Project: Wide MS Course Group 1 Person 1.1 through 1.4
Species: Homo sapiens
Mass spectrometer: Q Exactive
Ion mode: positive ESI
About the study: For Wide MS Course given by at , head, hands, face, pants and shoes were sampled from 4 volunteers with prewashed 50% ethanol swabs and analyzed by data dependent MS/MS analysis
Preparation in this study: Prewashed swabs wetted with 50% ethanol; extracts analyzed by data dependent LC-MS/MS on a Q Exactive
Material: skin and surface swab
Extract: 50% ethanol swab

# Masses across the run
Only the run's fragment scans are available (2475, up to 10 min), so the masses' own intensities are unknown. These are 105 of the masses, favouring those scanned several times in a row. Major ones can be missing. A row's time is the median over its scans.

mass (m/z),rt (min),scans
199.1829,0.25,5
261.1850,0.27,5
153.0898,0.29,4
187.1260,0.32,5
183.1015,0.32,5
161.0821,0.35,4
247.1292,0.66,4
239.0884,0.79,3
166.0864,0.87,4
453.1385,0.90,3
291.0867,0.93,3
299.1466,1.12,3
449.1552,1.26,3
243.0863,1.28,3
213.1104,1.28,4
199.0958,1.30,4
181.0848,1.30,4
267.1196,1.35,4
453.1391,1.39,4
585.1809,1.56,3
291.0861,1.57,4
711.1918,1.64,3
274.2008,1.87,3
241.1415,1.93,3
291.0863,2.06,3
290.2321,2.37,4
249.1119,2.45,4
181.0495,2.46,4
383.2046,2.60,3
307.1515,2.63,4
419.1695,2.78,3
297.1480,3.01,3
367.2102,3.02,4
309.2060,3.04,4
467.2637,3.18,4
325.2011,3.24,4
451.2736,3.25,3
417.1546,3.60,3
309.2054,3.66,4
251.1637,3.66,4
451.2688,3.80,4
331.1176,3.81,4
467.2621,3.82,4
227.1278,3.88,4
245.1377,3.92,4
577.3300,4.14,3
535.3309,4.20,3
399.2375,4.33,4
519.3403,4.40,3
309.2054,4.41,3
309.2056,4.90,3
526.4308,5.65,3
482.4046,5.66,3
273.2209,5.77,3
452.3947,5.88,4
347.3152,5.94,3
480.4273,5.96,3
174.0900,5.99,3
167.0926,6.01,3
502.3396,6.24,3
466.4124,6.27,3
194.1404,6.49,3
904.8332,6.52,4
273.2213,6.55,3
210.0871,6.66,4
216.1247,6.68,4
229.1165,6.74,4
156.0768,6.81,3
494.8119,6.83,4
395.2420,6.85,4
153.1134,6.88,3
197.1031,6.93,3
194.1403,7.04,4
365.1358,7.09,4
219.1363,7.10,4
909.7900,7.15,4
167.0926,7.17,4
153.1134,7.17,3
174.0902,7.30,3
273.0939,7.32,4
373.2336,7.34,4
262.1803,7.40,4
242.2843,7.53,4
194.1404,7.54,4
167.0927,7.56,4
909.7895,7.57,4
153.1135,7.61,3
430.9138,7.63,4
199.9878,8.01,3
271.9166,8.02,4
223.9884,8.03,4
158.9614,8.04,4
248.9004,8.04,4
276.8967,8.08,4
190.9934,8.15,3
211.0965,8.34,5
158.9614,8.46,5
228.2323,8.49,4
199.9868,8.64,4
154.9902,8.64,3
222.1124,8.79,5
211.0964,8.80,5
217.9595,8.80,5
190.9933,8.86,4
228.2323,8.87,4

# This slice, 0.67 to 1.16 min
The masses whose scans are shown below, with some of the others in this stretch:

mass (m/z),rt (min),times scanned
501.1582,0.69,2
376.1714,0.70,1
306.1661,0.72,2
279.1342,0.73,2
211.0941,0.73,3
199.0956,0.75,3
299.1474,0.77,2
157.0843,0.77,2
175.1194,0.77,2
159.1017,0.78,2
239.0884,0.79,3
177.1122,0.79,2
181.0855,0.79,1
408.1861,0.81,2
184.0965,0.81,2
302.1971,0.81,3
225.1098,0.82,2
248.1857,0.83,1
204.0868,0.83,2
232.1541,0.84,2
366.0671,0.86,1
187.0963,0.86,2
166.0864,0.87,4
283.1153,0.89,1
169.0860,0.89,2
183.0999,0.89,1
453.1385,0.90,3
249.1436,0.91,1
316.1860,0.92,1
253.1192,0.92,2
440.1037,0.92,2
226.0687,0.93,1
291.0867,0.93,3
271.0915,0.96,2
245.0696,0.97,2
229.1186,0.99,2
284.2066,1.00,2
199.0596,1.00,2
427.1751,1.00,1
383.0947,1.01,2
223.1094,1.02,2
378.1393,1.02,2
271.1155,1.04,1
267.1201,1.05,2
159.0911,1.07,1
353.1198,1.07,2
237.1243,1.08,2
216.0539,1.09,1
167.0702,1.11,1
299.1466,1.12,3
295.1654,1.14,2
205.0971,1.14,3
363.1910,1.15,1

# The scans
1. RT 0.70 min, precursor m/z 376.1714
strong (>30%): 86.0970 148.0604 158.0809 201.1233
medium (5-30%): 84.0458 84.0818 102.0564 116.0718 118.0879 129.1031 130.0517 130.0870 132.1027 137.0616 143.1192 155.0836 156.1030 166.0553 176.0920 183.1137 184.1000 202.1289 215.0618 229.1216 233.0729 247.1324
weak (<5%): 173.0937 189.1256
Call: C15H26N3O8+; most likely C15H25N3O8 as [M+H]+. No structure assigned.
Ranked candidates for C15H25N3O8 [M+H]+: Asp-Ile-Glu, CCC(C)C(NC(=O)C(N)CC(=O)O)C(=O)NC(CCC(=O)O)C(=O)O (0.19) | Leu-Asp-Glu, CC(C)CC(N)C(=O)NC(CC(=O)O)C(=O)NC(CCC(=O)O)C(=O)O (0.11) | Asp-Leu-Glu, CC(C)CC(NC(=O)C(N)CC(=O)O)C(=O)NC(CCC(=O)O)C(=O)O (0.10) | something else (0.60)
Peak formulas, by exact mass: 229.1216 C13H15N3O+• | 201.1233 C9H17N2O3+ (C6H9NO5 lost) | 184.1000 C12H12N2+• | 183.1137 C9H15N2O2+ (C6H11NO6 lost) | 176.0920 C7H14NO4+ | 158.0809 C7H12NO3+ | 148.0604 C5H10NO4+ | 132.1027 C6H14NO2+ | 130.0870 C6H12NO2+ | 130.0517 C8H6N2+• | 129.1031 C6H13N2O+ | 86.0970 C5H12N+

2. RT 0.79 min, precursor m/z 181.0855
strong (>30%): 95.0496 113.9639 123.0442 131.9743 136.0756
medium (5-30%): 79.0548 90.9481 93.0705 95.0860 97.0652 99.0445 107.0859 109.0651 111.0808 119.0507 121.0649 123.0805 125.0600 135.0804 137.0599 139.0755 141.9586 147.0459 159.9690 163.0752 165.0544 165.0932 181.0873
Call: Ion formula probably C10H13O3+.
Peak formulas, by exact mass: 181.0873 precursor | 165.0544 C9H9O3+ (CH4 lost) | 163.0752 C10H11O2+ (H2O lost) | 139.0755 C8H11O2+ (C2H2O lost) | 137.0599 C8H9O2+ (C2H4O lost) | 135.0804 C9H11O+ (CH2O2 lost) | 125.0600 C7H9O2+ (C3H4O lost) | 123.0442 C7H7O2+ (C3H6O lost) | 121.0649 C8H9O+ (C2H4O2 lost) | 111.0808 C7H11O+ (C3H2O2 lost) | 109.0651 C7H9O+ (C3H4O2 lost) | 107.0859 C8H11+ (C2H2O3 lost) | 99.0445 C5H7O2+ (C5H6O lost) | 97.0652 C6H9O+ (C4H4O2 lost) | 95.0860 C7H11+ (C3H2O3 lost) | 95.0496 C6H7O+ (C4H6O2 lost) | 93.0705 C7H9+ (C3H4O3 lost) | 79.0548 C6H7+ (C4H6O3 lost)

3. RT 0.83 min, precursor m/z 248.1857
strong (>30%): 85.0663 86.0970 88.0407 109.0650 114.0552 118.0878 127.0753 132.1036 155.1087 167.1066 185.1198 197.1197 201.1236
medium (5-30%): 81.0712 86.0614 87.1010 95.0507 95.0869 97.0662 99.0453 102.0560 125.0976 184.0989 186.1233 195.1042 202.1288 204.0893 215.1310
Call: Ion formula probably C12H26NO4+.

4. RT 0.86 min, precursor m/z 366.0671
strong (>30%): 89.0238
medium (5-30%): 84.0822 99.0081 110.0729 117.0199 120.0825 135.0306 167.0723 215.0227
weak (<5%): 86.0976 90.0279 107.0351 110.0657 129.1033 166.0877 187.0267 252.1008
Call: Low-mass fragments fit 99.0081 C4H3O3+, 89.0238 C3H5O3+.

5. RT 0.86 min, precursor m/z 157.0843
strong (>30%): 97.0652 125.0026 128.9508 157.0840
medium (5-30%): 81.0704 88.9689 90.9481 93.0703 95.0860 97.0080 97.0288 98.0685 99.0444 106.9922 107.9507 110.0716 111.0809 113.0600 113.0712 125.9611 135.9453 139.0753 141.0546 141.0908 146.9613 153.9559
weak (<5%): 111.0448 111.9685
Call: Low-mass fragments fit 141.0908 C8H13O2+, 141.0546 C7H9O3+, 113.0712 C5H9N2O+, 113.0600 C6H9O2+, 110.0716 C5H8N3+, 99.0444 C5H7O2+, 97.0288 C5H5O2+. Possible markers: 110.0716 (histidine immonium).

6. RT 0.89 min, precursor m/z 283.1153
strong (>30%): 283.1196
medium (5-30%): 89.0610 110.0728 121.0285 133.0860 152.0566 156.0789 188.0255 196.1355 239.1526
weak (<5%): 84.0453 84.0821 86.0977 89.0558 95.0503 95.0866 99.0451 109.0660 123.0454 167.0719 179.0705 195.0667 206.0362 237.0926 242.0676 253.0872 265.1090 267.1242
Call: Low-mass fragments fit 133.0860 C6H13O3+. Possible markers: 133.0860 (polyethylene glycol unit).

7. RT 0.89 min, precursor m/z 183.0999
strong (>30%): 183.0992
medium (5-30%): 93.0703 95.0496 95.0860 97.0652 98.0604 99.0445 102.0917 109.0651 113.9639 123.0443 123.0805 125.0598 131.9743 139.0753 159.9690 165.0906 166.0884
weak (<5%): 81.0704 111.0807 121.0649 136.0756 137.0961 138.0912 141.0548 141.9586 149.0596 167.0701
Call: Neutral losses: H2O to 165.0906. Low-mass fragments fit 141.0548 C7H9O3+, 138.0912 C8H12NO+, 137.0961 C9H13O+, 136.0756 C8H10NO+, 125.0598 C7H9O2+, 123.0443 C7H7O2+, 121.0649 C8H9O+, 111.0807 C7H11O+, 109.0651 C7H9O+, 102.0917 C5H12NO+.

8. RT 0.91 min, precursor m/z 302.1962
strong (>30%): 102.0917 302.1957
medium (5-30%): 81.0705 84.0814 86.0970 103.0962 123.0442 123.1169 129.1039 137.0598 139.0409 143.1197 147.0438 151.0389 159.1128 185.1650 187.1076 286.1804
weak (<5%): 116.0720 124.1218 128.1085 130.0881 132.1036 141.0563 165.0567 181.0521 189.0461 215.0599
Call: [M+H]+ of C15H27NO5; best candidate, uncertain: CC1(C)CC(OC(=O)CCC(=O)O)CC(C)(C)N1CCO.
Ranked candidates for C15H27NO5 [M+H]+: CC1(C)CC(OC(=O)CCC(=O)O)CC(C)(C)N1CCO (0.68) | something else (0.32)
Peak formulas, by exact mass: 302.1957 precursor | 151.0389 C8H7O3+ | 147.0438 C9H7O2+ | 137.0598 C8H9O2+ | 123.1169 C9H15+ (C6H13NO5 lost) | 123.0442 C7H7O2+ | 102.0917 C5H12NO+ | 86.0970 C5H12N+ | 84.0814 C5H10N+ | 81.0705 C6H9+

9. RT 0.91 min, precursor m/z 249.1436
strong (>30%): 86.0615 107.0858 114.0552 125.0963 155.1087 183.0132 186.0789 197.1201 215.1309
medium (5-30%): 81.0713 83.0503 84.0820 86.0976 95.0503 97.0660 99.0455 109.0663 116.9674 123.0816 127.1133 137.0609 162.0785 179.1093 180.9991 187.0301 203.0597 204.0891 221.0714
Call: Low-mass fragments fit 114.0552 C5H8NO2+, 107.0858 C8H11+.

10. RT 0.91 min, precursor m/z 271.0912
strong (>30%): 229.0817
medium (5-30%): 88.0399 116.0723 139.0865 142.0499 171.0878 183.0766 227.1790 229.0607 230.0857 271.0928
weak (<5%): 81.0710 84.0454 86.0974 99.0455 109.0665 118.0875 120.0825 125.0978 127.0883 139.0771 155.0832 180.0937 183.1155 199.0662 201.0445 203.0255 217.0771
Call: Ion formula probably C11H15N2O6+.
Peak formulas, by exact mass: 271.0928 precursor | 229.0817 C9H13N2O5+ (C2H2O lost) | 183.0766 C8H11N2O3+ (C3H4O3 lost) | 142.0499 C6H8NO3+ (C5H7NO3 lost) | 139.0865 C7H11N2O+ (C4H4O5 lost) | 88.0399 C3H6NO2+ (C8H9NO4 lost)

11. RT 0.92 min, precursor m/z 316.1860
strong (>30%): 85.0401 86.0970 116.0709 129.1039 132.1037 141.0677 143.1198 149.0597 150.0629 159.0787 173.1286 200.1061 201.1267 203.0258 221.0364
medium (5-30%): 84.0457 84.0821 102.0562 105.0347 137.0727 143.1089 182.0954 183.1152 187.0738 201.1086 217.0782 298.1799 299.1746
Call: Low-mass fragments fit 173.1286 C8H17N2O2+, 116.0709 C5H10NO2+, 86.0970 C5H12N+, 85.0401 C3H5N2O+. Possible markers: 86.0970 (leucine or isoleucine immonium).

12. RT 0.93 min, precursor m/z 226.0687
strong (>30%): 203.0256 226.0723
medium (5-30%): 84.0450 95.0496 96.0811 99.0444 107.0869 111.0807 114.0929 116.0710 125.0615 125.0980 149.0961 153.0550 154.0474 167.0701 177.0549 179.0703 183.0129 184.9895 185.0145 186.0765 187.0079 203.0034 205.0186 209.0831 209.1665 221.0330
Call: Low-mass fragments fit 116.0710 C5H10NO2+, 99.0444 C5H7O2+, 96.0811 C6H10N+, 95.0496 C6H7O+, 84.0450 C4H6NO+. Possible markers: 84.0450 (glutamate or glutamine fragment).

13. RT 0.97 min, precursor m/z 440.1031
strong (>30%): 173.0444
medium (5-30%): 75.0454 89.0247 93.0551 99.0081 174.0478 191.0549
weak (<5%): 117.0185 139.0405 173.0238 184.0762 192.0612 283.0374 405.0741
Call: Low-mass fragments fit 99.0081 C4H3O3+, 93.0551 C3H9O3+.

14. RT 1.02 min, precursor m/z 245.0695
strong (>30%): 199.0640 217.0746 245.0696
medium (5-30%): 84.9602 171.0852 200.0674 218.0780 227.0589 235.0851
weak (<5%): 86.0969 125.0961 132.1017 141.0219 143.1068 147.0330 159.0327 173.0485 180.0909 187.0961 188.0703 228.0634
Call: Reads as metal adduct ion.

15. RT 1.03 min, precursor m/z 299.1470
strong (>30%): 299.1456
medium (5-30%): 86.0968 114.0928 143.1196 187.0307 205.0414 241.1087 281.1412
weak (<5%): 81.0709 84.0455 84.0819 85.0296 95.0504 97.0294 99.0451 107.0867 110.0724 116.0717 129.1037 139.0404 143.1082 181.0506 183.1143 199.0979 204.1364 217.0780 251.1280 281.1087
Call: Low-mass fragments fit 86.0968 C5H12N+. Possible markers: 86.0968 (leucine or isoleucine immonium).

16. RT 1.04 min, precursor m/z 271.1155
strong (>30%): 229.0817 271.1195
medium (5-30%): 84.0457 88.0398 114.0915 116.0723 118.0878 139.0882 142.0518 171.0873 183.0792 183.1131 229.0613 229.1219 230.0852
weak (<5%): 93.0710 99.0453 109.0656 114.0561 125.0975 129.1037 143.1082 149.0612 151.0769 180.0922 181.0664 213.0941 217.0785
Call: Low-mass fragments fit 171.0873 C6H11N4O2+, 114.0915 C6H12NO+, 88.0398 C3H6NO2+.

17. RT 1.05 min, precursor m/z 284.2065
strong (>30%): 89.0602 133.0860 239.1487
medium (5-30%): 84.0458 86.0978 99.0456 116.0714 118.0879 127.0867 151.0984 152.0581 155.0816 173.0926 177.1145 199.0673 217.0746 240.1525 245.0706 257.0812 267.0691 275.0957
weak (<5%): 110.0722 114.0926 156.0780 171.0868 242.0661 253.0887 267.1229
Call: C12H30NO6+; most likely C12H26O6 as [M+NH4]+. No structure assigned. A better scan would help confirm this.
Ranked candidates for C12H26O6 [M+NH4]+: 3,6,9,12,15-Pentaoxaheptadecan-1-ol, CCOCCOCCOCCOCCOCCO (0.49) | something else (0.51)
Peak formulas, by exact mass: 239.1487 C10H23O6+ (C2H7N lost) | 133.0860 C6H13O3+ | 89.0602 C4H9O2+

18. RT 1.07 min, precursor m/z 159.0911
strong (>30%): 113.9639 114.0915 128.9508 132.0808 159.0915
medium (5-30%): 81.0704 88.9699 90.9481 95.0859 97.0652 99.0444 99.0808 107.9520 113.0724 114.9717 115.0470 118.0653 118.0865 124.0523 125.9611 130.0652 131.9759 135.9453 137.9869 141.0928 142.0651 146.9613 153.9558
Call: C10H11N2+; most likely C10H10N2 as [M+H]+. No structure assigned. Much of the strong signal is not assigned to this ion.

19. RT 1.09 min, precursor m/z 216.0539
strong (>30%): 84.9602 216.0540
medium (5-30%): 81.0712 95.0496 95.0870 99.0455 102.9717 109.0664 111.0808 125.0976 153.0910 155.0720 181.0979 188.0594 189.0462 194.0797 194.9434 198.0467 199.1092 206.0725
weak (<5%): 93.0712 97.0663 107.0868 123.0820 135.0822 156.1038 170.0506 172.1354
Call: Neutral losses: CO to 188.0594. Low-mass fragments fit 111.0808 C7H11O+, 95.0496 C6H7O+.

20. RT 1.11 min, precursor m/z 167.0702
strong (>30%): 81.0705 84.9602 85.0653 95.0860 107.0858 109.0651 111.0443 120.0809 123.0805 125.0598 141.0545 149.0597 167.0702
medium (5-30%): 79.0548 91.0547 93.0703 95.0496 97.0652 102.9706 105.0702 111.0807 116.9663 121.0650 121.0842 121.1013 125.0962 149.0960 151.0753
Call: Neutral losses: H2O to 149.0597, C2H2O to 125.0598, C2H2O3 to 93.0703, C3H2O3 to 81.0705. Low-mass fragments fit 141.0545 C7H9O3+, 125.0598 C7H9O2+, 121.0650 C8H9O+, 111.0807 C7H11O+, 111.0443 C6H7O2+, 109.0651 C7H9O+, 107.0858 C8H11+, 105.0702 C8H9+, 97.0652 C6H9O+, 95.0860 C7H11+, 95.0496 C6H7O+, 93.0703 C7H9+, 91.0547 C7H7+, 85.0653 C5H9O+, 81.0705 C6H9+, 79.0548 C6H7+. Possible markers: 91.0547 (benzyl or tropylium).

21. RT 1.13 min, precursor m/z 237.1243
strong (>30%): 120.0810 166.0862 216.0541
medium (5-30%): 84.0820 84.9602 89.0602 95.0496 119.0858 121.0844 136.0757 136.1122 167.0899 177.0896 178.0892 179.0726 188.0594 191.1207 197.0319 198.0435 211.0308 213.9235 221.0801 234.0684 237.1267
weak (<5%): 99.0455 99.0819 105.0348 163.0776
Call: C12H17N2O3+; most likely C12H16N2O3 as [M+H]+. No structure assigned. A better scan would help confirm this.
Ranked candidates for C12H16N2O3 [M+H]+: 2-[[2-(methylamino)acetyl]amino]-3-phenylpropanoic acid, CNCC(=O)NC(Cc1ccccc1)C(=O)O (in silico) (0.17) | beta-Ala-Phe, NCCC(=O)NC(Cc1ccccc1)C(=O)O (0.04) | something else (0.79)
Peak formulas, by exact mass: 166.0862 C9H12NO2+ (C3H5NO lost) | 136.1122 C9H14N+ (C3H3NO3 lost) | 136.0757 C8H10NO+ (C4H7NO2 lost) | 120.0810 C8H10N+ (C4H7NO3 lost) | 119.0858 C9H11+ (C3H6N2O3 lost) | 95.0496 C6H7O+ (C6H10N2O2 lost)

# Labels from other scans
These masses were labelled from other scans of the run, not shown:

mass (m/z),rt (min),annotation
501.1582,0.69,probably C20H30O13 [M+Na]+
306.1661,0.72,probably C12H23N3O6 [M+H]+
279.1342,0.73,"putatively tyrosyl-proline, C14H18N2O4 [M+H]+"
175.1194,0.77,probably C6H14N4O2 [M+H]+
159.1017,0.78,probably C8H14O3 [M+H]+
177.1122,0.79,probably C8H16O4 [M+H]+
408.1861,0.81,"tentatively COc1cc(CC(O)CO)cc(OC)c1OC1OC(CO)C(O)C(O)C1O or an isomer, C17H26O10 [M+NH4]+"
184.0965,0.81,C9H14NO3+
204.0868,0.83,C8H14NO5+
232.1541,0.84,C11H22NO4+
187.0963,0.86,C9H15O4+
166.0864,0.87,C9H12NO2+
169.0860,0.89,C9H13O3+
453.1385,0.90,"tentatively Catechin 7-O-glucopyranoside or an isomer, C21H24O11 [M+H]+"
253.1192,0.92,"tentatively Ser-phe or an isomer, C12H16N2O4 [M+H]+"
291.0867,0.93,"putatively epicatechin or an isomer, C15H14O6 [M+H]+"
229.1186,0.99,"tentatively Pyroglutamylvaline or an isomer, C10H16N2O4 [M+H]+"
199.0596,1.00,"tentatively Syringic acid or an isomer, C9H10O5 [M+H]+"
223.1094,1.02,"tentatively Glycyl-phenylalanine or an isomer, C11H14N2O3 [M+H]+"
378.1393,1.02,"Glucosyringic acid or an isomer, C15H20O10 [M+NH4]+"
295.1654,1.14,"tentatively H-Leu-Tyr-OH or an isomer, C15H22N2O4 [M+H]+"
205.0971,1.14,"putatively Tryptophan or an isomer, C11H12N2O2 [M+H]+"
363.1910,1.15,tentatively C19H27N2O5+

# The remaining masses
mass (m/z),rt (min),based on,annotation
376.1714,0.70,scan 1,probably C15H25N3O8 [M+H]+
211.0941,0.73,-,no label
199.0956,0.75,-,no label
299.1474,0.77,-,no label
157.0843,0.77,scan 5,no label
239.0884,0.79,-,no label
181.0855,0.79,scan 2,tentatively C10H13O3+
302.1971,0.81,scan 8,"tentatively CC1(C)CC(OC(=O)CCC(=O)O)CC(C)(C)N1CCO, C15H27NO5 [M+H]+, usually a lab contaminant"
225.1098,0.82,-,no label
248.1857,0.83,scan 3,tentatively C12H26NO4+
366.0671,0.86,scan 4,no label
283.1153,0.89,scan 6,no label
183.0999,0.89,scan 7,no label
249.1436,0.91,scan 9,no label
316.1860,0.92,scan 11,no label
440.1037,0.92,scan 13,no label
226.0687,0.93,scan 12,no label
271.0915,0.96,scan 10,tentatively C11H15N2O6+
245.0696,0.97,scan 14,probably a metal adduct ion
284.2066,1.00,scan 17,probably C12H26O6 [M+NH4]+
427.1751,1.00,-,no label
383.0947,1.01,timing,probably [M+Na]+ of the molecule that gives 378.1393 (Glucosyringic acid or an isomer)
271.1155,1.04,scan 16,no label
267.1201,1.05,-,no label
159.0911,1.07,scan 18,probably C10H10N2 [M+H]+ (the spectrum may be mixed)
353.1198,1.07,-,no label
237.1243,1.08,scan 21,probably C12H16N2O3 [M+H]+
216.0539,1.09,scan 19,no label
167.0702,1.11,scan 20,no label
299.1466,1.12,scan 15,no label

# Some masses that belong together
- At 1.02 min, 2 masses probably come from one molecule, Glucosyringic acid or an isomer (C15H20O10): 378.1393 [M+NH4]+ and 383.0947 [M+Na]+.